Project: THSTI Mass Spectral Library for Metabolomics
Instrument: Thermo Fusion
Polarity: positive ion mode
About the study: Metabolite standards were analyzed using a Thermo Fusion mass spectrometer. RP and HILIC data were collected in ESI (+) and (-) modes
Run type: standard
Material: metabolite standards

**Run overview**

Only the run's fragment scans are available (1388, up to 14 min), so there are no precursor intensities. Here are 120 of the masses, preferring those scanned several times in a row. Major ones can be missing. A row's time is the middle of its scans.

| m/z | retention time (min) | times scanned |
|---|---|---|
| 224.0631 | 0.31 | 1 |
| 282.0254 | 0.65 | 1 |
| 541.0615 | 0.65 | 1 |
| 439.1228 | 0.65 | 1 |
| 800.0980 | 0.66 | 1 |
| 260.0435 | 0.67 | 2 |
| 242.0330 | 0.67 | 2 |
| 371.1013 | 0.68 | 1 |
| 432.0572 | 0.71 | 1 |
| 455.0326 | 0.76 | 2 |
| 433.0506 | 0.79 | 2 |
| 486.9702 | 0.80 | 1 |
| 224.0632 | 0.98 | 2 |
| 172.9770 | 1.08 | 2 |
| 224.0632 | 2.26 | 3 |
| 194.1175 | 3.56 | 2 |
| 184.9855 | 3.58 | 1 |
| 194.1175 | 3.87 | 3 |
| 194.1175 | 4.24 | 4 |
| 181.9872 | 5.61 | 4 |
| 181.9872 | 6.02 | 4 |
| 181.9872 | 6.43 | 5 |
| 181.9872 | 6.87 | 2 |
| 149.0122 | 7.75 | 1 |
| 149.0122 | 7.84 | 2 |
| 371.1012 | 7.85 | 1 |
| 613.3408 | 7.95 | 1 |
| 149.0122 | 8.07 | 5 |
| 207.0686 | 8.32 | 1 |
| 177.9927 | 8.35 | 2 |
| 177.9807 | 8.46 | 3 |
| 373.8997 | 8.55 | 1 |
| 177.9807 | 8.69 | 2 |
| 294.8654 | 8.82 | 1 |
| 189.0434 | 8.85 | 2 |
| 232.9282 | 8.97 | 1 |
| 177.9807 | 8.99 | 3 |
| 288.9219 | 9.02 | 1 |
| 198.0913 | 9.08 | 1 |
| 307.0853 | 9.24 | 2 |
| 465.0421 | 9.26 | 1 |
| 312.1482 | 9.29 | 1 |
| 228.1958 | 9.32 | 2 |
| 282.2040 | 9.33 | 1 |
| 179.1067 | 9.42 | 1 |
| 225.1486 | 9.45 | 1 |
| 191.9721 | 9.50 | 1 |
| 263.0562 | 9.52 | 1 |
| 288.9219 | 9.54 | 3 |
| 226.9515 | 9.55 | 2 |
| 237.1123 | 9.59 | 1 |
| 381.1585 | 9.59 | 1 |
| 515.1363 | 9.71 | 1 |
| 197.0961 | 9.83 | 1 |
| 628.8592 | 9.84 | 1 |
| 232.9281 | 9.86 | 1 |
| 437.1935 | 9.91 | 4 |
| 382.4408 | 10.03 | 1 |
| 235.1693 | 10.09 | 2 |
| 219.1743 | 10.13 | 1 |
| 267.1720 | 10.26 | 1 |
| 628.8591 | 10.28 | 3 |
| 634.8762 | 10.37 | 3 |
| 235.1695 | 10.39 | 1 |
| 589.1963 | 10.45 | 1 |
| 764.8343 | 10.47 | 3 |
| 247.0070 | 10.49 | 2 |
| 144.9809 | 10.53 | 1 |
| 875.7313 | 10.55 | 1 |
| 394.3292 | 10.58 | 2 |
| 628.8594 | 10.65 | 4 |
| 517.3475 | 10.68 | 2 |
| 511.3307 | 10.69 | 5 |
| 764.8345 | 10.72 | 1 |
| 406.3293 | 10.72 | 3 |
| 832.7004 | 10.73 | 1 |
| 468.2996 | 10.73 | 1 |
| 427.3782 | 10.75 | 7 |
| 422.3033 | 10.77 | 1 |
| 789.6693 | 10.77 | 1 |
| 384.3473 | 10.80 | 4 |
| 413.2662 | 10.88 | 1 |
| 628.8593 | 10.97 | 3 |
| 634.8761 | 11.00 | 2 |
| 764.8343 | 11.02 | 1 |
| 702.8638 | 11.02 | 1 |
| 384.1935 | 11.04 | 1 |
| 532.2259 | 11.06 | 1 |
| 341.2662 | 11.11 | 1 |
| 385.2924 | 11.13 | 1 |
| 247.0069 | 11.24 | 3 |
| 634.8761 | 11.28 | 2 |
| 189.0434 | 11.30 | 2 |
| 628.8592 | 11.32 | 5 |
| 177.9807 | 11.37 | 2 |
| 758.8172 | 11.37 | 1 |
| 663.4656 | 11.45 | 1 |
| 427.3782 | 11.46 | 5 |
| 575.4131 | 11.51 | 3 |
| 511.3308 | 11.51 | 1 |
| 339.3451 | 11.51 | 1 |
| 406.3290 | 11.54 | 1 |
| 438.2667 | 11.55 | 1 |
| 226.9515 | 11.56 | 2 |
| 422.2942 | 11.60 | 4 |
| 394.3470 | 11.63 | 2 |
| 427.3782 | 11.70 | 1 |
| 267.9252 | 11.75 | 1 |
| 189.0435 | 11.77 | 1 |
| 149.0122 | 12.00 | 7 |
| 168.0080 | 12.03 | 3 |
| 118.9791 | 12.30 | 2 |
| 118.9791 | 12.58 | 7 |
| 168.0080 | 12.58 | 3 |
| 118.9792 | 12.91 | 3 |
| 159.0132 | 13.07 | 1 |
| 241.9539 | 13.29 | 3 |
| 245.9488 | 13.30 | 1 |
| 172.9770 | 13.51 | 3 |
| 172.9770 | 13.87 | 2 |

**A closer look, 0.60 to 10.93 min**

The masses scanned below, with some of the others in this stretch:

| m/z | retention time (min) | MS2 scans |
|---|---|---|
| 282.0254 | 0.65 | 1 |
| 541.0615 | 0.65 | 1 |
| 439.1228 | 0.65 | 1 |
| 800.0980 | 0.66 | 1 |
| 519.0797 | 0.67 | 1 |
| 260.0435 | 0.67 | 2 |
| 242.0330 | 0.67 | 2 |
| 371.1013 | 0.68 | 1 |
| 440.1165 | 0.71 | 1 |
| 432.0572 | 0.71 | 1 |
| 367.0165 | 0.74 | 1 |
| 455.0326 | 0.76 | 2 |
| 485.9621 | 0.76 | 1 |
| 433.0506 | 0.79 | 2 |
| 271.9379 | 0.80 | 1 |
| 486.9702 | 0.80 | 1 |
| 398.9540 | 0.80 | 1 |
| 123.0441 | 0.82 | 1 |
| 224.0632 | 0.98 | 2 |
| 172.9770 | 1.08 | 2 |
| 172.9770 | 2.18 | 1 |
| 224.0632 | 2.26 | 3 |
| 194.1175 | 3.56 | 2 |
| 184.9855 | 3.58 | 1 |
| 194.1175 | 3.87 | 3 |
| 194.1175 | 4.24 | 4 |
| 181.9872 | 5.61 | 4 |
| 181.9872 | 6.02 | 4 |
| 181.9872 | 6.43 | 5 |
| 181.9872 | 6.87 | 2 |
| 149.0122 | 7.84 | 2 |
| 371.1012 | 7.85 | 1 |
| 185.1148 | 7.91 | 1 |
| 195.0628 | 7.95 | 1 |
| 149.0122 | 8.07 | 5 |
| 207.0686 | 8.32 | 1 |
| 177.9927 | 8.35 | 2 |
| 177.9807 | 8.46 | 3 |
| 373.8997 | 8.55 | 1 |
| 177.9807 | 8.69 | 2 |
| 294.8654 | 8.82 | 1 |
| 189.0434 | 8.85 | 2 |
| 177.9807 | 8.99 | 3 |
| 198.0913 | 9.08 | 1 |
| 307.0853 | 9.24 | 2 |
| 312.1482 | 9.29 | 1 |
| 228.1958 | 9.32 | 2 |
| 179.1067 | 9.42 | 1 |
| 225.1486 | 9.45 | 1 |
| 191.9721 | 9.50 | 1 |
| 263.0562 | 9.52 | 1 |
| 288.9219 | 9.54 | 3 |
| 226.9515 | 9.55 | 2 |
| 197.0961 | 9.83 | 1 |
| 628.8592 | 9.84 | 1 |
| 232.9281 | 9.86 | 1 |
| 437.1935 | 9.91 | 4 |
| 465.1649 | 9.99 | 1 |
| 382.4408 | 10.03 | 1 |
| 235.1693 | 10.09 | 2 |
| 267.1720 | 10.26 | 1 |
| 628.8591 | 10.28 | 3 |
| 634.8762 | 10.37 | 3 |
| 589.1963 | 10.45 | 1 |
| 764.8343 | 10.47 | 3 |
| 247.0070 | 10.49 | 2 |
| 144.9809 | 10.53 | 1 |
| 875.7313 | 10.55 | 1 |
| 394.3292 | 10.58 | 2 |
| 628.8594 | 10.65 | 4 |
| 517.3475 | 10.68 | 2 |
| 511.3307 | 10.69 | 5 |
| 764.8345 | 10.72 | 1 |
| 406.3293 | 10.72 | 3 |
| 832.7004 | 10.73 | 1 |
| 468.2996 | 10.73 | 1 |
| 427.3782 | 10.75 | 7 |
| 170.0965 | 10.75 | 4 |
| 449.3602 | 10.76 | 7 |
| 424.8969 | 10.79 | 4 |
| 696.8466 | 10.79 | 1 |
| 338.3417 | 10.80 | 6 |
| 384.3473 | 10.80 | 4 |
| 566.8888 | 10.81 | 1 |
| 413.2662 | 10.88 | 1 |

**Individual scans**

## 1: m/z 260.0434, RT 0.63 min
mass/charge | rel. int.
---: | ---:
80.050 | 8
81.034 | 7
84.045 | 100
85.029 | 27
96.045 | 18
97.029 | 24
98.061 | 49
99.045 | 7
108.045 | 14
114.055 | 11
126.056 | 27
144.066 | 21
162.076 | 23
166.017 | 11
Likely formula C6H13NO8S ([M+H]+, ion C6H14NO8S+).
Annotated peaks: 80.050 C5H6N+ | 81.034 C5H5O+ | 84.045 C4H6NO+ | 85.029 C4H5O2+ | 96.045 C5H6NO+ | 97.029 C5H5O2+ | 98.061 C5H8NO+ | 99.045 C5H7O2+ | 108.045 C6H6NO+ | 114.055 C5H8NO2+ | 126.056 C6H8NO2+ | 162.076 C6H12NO4+ | 166.017 C4H8NO4S+

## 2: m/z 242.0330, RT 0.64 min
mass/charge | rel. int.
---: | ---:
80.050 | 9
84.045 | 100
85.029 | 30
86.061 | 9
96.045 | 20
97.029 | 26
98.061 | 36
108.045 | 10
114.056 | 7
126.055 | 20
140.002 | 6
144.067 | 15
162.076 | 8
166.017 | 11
Comes out with scan 1, and together they fit one molecule, C6H13NO8S, as [M+H]+ there and [M+H-H2O]+ here. So this ion is probably C6H12NO7S+.
Annotated peaks: 80.050 C5H6N+ | 84.045 C4H6NO+ | 85.029 C4H5O2+ | 86.061 C4H8NO+ | 96.045 C5H6NO+ | 97.029 C5H5O2+ | 98.061 C5H8NO+ | 108.045 C6H6NO+ | 114.056 C5H8NO2+ | 126.055 C6H8NO2+ | 140.002 C2H6NO4S+ | 144.067 C6H10NO3+ | 162.076 C6H12NO4+ | 166.017 C4H8NO4S+

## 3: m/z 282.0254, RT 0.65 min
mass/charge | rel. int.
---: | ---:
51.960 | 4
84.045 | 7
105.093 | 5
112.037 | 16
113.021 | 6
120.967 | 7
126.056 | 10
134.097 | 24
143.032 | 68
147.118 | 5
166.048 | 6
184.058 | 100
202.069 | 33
Comes out with scan 1, and together they fit one molecule, C6H13NO8S, as [M+H]+ there and [M+Na]+ here. That would make the ion C6H13NNaO8S+.
Ranked candidates for C6H13NO8S [M+Na]+: 0.28 beta-Glucosamine sulfate, O=S(=O)(O)NC1C(O)OC(CO)C(O)C1O | 0.72 none of these
Annotated peaks: 84.045 C4H6NO+ | 112.037 C3H7NNaO2+ | 113.021 C3H6NaO3+ | 126.056 C6H8NO2+ | 143.032 C4H8NaO4+ | 184.058 C6H11NNaO4+ | 202.069 C6H13NNaO5+

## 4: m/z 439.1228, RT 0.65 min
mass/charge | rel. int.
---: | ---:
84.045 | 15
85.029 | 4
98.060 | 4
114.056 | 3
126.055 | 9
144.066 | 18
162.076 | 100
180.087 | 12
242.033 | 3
Tentative composition C12H27N2O13S+.
Annotated peaks: 84.045 C4H6NO+ | 85.029 C4H5O2+ | 126.055 C6H8NO2+ | 144.066 C6H10NO3+ | 162.076 C6H12NO4+ | 180.087 C6H14NO5+

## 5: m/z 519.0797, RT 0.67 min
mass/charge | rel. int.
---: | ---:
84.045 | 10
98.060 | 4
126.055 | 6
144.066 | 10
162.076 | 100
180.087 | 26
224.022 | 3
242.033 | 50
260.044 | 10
Tentative composition C12H27N2O16S2+.
Annotated peaks: 84.045 C4H6NO+ | 98.060 C5H8NO+ | 126.055 C6H8NO2+ | 144.066 C6H10NO3+ | 162.076 C6H12NO4+ | 242.033 C6H12NO7S+ | 260.044 C6H14NO8S+

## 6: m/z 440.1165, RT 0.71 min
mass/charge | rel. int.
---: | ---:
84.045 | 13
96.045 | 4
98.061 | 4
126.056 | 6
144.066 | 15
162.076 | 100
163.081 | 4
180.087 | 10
No formula scored well. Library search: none.

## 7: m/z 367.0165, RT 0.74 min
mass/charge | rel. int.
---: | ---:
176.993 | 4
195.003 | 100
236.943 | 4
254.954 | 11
Tentative composition C6H18NaO12P2+.
Annotated peaks: 195.003 C3H9NaO6P+

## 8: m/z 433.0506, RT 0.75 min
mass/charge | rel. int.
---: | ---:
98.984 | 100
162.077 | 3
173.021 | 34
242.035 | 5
No formula scored well. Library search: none.

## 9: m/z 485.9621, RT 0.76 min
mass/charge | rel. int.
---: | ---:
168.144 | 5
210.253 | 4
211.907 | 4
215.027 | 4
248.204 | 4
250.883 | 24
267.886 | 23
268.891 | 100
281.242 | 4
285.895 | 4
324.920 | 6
Reads as inorganic or metal-containing ion.

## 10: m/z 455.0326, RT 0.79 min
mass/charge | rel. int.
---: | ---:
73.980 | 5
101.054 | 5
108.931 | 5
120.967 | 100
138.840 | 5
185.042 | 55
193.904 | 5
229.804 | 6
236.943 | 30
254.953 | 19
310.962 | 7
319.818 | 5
Reads as inorganic or metal-containing ion.

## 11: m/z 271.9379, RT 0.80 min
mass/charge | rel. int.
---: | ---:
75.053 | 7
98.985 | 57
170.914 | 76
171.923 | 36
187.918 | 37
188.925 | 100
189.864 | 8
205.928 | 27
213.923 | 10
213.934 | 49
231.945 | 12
Reads as inorganic or metal-containing ion.

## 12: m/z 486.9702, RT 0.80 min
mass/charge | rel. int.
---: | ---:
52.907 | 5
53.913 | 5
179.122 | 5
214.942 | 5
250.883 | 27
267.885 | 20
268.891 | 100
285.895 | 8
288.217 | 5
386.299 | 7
Reads as inorganic or metal-containing ion.

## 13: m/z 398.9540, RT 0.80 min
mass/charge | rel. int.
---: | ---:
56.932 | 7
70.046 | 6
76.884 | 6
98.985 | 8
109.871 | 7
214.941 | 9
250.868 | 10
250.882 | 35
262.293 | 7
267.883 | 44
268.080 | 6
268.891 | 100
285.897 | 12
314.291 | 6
Reads as inorganic or metal-containing ion.

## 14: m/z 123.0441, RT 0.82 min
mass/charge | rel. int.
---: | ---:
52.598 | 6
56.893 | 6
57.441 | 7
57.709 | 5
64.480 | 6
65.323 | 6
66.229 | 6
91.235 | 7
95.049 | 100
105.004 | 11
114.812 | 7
Likely formula C7H6O2 ([M+H]+, ion C7H7O2+).
Ranked candidates for C7H6O2 [M+H]+: 0.30 4-hydroxybenzaldehyde, O=Cc1ccc(O)cc1 | 0.70 none of these
Annotated peaks: 95.049 C6H7O+

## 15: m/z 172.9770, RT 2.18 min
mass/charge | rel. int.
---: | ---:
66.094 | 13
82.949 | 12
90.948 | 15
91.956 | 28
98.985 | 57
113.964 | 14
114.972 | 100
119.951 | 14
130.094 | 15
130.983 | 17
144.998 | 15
Reads as inorganic or metal-containing ion.

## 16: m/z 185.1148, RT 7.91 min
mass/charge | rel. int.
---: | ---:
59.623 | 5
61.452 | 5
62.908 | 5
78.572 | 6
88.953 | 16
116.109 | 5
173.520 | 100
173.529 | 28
Reads as inorganic or metal-containing ion. A better scan would help confirm this.

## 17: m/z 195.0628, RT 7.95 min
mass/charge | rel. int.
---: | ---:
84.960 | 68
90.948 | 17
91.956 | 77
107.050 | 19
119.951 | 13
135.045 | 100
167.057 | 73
Tentative composition C8H12NaO4+. May be an in-source fragment. Much of the strong signal is not assigned to this ion.

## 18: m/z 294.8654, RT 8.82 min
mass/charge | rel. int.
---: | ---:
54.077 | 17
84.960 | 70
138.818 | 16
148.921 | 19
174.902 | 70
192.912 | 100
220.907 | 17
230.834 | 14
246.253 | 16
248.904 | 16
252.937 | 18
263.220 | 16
Reads as inorganic or metal-containing ion.

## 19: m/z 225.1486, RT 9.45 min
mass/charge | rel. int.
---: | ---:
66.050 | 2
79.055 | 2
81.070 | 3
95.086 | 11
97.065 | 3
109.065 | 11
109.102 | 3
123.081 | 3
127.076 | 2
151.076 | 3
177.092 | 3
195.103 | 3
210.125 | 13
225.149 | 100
Likely formula C13H20O3 ([M+H]+, ion C13H21O3+).
Annotated peaks: 79.055 C6H7+ | 81.070 C6H9+ | 95.086 C7H11+ | 97.065 C6H9O+ | 109.065 C7H9O+ | 109.102 C8H13+ | 123.081 C8H11O+ | 127.076 C7H11O2+ | 151.076 C9H11O2+ | 177.092 C11H13O2+ | 210.125 C12H18O3+• | 225.149 C13H21O3+ precursor

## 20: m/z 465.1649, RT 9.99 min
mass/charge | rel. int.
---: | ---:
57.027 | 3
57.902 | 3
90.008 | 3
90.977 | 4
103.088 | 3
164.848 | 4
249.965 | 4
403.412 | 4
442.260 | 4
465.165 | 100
[M+Na]+ of C21H31O8P; best candidate, uncertain: Hydrocortisone phosphate, CC12CCC(=O)C=C1CCC1C2C(O)CC2(C)C1CCC2(O)C(=O)COP(=O)(O)O.

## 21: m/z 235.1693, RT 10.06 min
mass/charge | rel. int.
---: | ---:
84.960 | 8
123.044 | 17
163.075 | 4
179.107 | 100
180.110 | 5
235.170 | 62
C15H22O2, seen as [M+H]+; assigned to 3,5-Ditert-butyl-4-hydroxybenzaldehyde, CC(C)(C)c1cc(C=O)cc(C(C)(C)C)c1O.
Ranked candidates for C15H22O2 [M+H]+: 0.90 3,5-Ditert-butyl-4-hydroxybenzaldehyde, CC(C)(C)c1cc(C=O)cc(C(C)(C)C)c1O | 0.05 3,5-Di-tert-butylsalicylaldehyde, CC(C)(C)c1cc(C=O)c(O)c(C(C)(C)C)c1 | 0.05 none of these
Annotated peaks: 123.044 C7H7O2+ | 179.107 C11H15O2+ (piece *c1cc(C=O)cc(C(C)(C)C)c1O) | 235.170 C15H23O2+ precursor

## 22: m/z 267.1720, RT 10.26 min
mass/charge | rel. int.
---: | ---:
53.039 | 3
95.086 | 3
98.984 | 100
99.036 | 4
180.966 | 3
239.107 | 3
Likely formula C12H27O4P ([M+H]+, ion C12H28O4P+).
Ranked candidates for C12H27O4P [M+H]+: 0.35 Tributyl phosphate, CCCCOP(=O)(OCCCC)OCCCC | 0.05 Triisobutyl phosphate, CC(C)COP(=O)(OCC(C)C)OCC(C)C | 0.60 none of these
Annotated peaks: 98.984 H4O4P+

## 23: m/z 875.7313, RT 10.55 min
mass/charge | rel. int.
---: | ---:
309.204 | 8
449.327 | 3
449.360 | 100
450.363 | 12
Composition C52H100NaO8+; not identified further.
Annotated peaks: 309.204 C16H30NaO4+ | 449.360 C26H50NaO4+

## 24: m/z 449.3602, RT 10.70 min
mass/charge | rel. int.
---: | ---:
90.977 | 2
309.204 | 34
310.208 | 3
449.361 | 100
Likely formula C26H50O4 ([M+Na]+, ion C26H50NaO4+).
Ranked candidates for C26H50O4 [M+Na]+: 0.24 bis(8-methylnonyl) hexanedioate, CC(C)CCCCCCCOC(=O)CCCCC(=O)OCCCCCCCC(C)C | 0.13 bis(2-propylheptyl) hexanedioate, CCCCCC(CCC)COC(=O)CCCCC(=O)OCC(CCC)CCCCC | 0.05 bis(2-ethyloctyl) hexanedioate, CCCCCCC(CC)COC(=O)CCCCC(=O)OCC(CC)CCCCCC | 0.04 bis(5-methyl-2-propan-2-ylhexyl) hexanedioate, CC(C)CCC(COC(=O)CCCCC(=O)OCC(CCC(C)C)C(C)C)C(C)C | 0.54 none of these
Annotated peaks: 309.204 C16H30NaO4+ | 449.361 C26H50NaO4+ precursor

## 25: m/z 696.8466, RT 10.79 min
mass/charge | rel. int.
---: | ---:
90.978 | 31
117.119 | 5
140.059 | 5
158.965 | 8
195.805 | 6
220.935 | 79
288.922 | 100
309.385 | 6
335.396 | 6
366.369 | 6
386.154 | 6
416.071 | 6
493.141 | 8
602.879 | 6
Reads as inorganic or metal-containing ion.

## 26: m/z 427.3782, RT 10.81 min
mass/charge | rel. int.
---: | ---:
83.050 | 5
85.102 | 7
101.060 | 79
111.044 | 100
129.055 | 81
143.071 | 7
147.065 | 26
Likely formula C26H50O4 ([M+H]+, ion C26H51O4+).
Ranked candidates for C26H50O4 [M+H]+: 0.21 bis(8-methylnonyl) hexanedioate, CC(C)CCCCCCCOC(=O)CCCCC(=O)OCCCCCCCC(C)C | 0.08 didecyl hexanedioate, CCCCCCCCCCOC(=O)CCCCC(=O)OCCCCCCCCCC | 0.03 bis(5-methyl-2-propan-2-ylhexyl) hexanedioate, CC(C)CCC(COC(=O)CCCCC(=O)OCC(CCC(C)C)C(C)C)C(C)C | 0.68 none of these
Annotated peaks: 83.050 C5H7O+ | 85.102 C6H13+ | 101.060 C5H9O2+ | 111.044 C6H7O2+ | 129.055 C6H9O3+ | 147.065 C6H11O4+

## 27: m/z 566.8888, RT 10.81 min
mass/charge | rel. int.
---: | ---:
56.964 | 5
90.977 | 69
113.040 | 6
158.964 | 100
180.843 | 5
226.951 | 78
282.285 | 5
Reads as salt cluster ion.

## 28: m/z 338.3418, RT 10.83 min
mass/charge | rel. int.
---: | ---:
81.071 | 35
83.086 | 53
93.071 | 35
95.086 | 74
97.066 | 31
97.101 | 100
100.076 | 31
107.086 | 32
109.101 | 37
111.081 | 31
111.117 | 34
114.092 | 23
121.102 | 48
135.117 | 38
Likely formula C22H43NO ([M+H]+, ion C22H44NO+).
Annotated peaks: 81.071 C6H9+ | 83.086 C6H11+ | 93.071 C7H9+ | 95.086 C7H11+ | 97.066 C6H9O+ | 97.101 C7H13+ | 100.076 C5H10NO+ | 107.086 C8H11+ | 109.101 C8H13+ | 111.081 C7H11O+ | 111.117 C8H15+ | 114.092 C6H12NO+ | 121.102 C9H13+ | 135.117 C10H15+

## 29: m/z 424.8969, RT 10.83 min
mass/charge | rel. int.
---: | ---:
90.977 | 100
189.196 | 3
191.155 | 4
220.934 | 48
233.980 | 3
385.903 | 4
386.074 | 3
Reads as inorganic or metal-containing ion.

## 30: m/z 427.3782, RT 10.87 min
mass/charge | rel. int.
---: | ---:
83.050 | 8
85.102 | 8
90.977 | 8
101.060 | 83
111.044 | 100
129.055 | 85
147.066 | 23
Likely formula C26H50O4 ([M+H]+, ion C26H51O4+).
Ranked candidates for C26H50O4 [M+H]+: 0.21 bis(8-methylnonyl) hexanedioate, CC(C)CCCCCCCOC(=O)CCCCC(=O)OCCCCCCCC(C)C | 0.08 didecyl hexanedioate, CCCCCCCCCCOC(=O)CCCCC(=O)OCCCCCCCCCC | 0.03 bis(5-methyl-2-propan-2-ylhexyl) hexanedioate, CC(C)CCC(COC(=O)CCCCC(=O)OCC(CCC(C)C)C(C)C)C(C)C | 0.68 none of these
Annotated peaks: 83.050 C5H7O+ | 85.102 C6H13+ | 101.060 C5H9O2+ | 111.044 C6H7O2+ | 129.055 C6H9O3+

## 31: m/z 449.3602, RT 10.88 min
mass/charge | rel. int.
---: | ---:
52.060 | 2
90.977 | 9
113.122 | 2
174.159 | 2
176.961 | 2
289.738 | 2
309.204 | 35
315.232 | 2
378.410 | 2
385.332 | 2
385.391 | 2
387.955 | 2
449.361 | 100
Likely formula C26H50O4 ([M+Na]+, ion C26H50NaO4+). A better scan would help confirm this.
Ranked candidates for C26H50O4 [M+Na]+: 0.08 bis(8-methylnonyl) hexanedioate, CC(C)CCCCCCCOC(=O)CCCCC(=O)OCCCCCCCC(C)C | 0.04 didecyl hexanedioate, CCCCCCCCCCOC(=O)CCCCC(=O)OCCCCCCCCCC | 0.03 bis(2-propylheptyl) hexanedioate, CCCCCC(CCC)COC(=O)CCCCC(=O)OCC(CCC)CCCCC | 0.85 none of these
Annotated peaks: 309.204 C16H30NaO4+ | 385.332 C23H45O4+ | 449.361 C26H50NaO4+ precursor

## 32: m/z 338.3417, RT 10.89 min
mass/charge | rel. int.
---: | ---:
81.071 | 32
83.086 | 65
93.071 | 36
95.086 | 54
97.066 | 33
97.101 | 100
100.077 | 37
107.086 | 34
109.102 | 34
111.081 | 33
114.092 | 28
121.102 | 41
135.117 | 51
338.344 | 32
Likely formula C22H43NO ([M+H]+, ion C22H44NO+). Class: Fatty Acyls.
Annotated peaks: 81.071 C6H9+ | 83.086 C6H11+ | 93.071 C7H9+ | 95.086 C7H11+ | 97.066 C6H9O+ | 97.101 C7H13+ | 100.077 C5H10NO+ | 107.086 C8H11+ | 109.102 C8H13+ | 111.081 C7H11O+ | 114.092 C6H12NO+ | 121.102 C9H13+ | 135.117 C10H15+ | 338.344 C22H44NO+ precursor

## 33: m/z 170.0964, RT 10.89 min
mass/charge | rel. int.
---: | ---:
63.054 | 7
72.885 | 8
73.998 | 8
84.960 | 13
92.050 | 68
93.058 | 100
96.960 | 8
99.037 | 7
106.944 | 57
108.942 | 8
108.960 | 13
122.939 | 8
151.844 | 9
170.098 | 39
Composition C12H12N+; not identified further. A better scan would help confirm this.
Annotated peaks: 92.050 C6H6N+ | 93.058 C6H7N+• | 170.098 C12H12N+ precursor

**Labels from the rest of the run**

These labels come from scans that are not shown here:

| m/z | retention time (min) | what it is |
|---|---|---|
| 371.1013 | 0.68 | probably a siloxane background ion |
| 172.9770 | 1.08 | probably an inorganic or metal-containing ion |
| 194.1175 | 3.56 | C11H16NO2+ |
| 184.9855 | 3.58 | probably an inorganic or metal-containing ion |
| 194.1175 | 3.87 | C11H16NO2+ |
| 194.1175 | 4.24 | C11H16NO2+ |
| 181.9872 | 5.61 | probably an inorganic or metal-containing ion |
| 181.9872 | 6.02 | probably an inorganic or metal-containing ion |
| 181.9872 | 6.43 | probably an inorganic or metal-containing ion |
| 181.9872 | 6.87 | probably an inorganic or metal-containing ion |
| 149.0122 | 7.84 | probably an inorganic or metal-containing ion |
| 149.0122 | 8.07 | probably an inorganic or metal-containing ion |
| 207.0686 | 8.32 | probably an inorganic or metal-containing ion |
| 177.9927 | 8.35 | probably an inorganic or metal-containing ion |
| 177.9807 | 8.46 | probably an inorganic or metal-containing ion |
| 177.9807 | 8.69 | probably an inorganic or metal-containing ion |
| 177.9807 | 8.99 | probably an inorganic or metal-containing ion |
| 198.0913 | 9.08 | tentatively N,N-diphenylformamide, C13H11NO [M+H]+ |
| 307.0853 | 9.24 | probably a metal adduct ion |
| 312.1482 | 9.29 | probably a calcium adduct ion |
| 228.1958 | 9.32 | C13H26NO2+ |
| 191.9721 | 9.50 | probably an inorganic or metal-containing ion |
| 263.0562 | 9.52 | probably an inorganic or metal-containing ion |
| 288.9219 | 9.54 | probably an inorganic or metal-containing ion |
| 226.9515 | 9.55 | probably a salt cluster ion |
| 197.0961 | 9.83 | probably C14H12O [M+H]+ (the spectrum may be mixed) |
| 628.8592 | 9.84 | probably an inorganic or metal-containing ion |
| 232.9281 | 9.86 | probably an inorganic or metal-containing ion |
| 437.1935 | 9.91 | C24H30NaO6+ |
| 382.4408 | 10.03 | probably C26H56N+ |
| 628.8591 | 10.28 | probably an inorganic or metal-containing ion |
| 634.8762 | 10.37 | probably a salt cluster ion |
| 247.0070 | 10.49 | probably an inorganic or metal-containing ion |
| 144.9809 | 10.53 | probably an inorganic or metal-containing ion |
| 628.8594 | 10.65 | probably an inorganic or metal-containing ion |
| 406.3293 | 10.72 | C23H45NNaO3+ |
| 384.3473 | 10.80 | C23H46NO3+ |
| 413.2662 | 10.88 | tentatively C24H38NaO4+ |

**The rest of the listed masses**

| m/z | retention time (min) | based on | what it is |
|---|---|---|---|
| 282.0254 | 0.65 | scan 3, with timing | probably [M+Na]+ of the molecule that gives 260.0435 (C6H13NO8S) |
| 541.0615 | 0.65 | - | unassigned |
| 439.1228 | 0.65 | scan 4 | tentatively C12H27N2O13S+ |
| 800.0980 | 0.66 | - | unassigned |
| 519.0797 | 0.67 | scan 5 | tentatively C12H27N2O16S2+ |
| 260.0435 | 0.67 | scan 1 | probably C6H13NO8S [M+H]+ |
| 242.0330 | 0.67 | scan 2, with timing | probably [M+H-H2O]+ of the molecule that gives 260.0435 (C6H13NO8S) |
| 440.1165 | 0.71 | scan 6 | unassigned |
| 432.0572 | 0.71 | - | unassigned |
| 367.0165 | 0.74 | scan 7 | tentatively C6H18NaO12P2+ |
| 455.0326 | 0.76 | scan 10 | probably an inorganic or metal-containing ion |
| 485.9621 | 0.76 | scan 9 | probably an inorganic or metal-containing ion |
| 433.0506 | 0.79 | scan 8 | unassigned |
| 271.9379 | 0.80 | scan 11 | probably an inorganic or metal-containing ion |
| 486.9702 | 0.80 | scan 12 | probably an inorganic or metal-containing ion |
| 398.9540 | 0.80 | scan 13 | probably an inorganic or metal-containing ion |
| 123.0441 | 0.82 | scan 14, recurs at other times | probably C7H6O2 [M+H]+ (perhaps background, or a peak's tail) |
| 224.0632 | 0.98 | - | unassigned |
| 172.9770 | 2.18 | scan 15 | probably an inorganic or metal-containing ion |
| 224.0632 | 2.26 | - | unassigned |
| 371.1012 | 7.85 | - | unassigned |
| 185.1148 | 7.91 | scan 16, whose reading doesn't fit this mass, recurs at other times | unassigned (perhaps background, or a peak's tail) |
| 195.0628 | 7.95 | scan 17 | tentatively C8H12NaO4+ (the spectrum may be mixed) |
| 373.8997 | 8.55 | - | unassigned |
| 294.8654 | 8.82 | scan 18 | probably an inorganic or metal-containing ion |
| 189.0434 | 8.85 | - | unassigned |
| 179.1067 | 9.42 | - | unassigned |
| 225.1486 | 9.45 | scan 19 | probably C13H20O3 [M+H]+ |
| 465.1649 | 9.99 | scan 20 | tentatively Hydrocortisone phosphate, C21H31O8P [M+Na]+ |
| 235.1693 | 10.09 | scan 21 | 3,5-Ditert-butyl-4-hydroxybenzaldehyde, C15H22O2 [M+H]+, usually a lab contaminant |
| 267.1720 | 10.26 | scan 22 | probably C12H27O4P [M+H]+ |
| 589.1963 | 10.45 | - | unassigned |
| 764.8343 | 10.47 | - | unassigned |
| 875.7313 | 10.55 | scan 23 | C52H100NaO8+ |
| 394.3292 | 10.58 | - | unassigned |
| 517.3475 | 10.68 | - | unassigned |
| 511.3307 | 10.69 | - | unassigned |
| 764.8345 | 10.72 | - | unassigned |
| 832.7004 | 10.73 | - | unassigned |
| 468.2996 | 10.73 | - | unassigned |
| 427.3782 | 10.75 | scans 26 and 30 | probably C26H50O4 [M+H]+ |
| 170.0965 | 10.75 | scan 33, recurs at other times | probably C12H12N+ (perhaps background, or a peak's tail) |
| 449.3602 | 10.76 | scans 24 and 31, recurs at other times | probably C26H50O4 [M+Na]+ (perhaps background, or a peak's tail) |
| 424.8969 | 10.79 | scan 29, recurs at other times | probably an inorganic or metal-containing ion (perhaps background, or a peak's tail) |
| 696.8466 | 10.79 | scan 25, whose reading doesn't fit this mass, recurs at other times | unassigned (perhaps background, or a peak's tail) |
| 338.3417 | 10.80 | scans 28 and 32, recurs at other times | probably C22H43NO [M+H]+ (perhaps background, or a peak's tail) |
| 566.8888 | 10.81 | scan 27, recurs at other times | probably a salt cluster ion (perhaps background, or a peak's tail) |

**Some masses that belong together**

- At 0.67 min, 3 masses probably come from one molecule, C6H13NO8S: 260.0435 [M+H]+, 282.0254 [M+Na]+ and 242.0330 [M+H-H2O]+.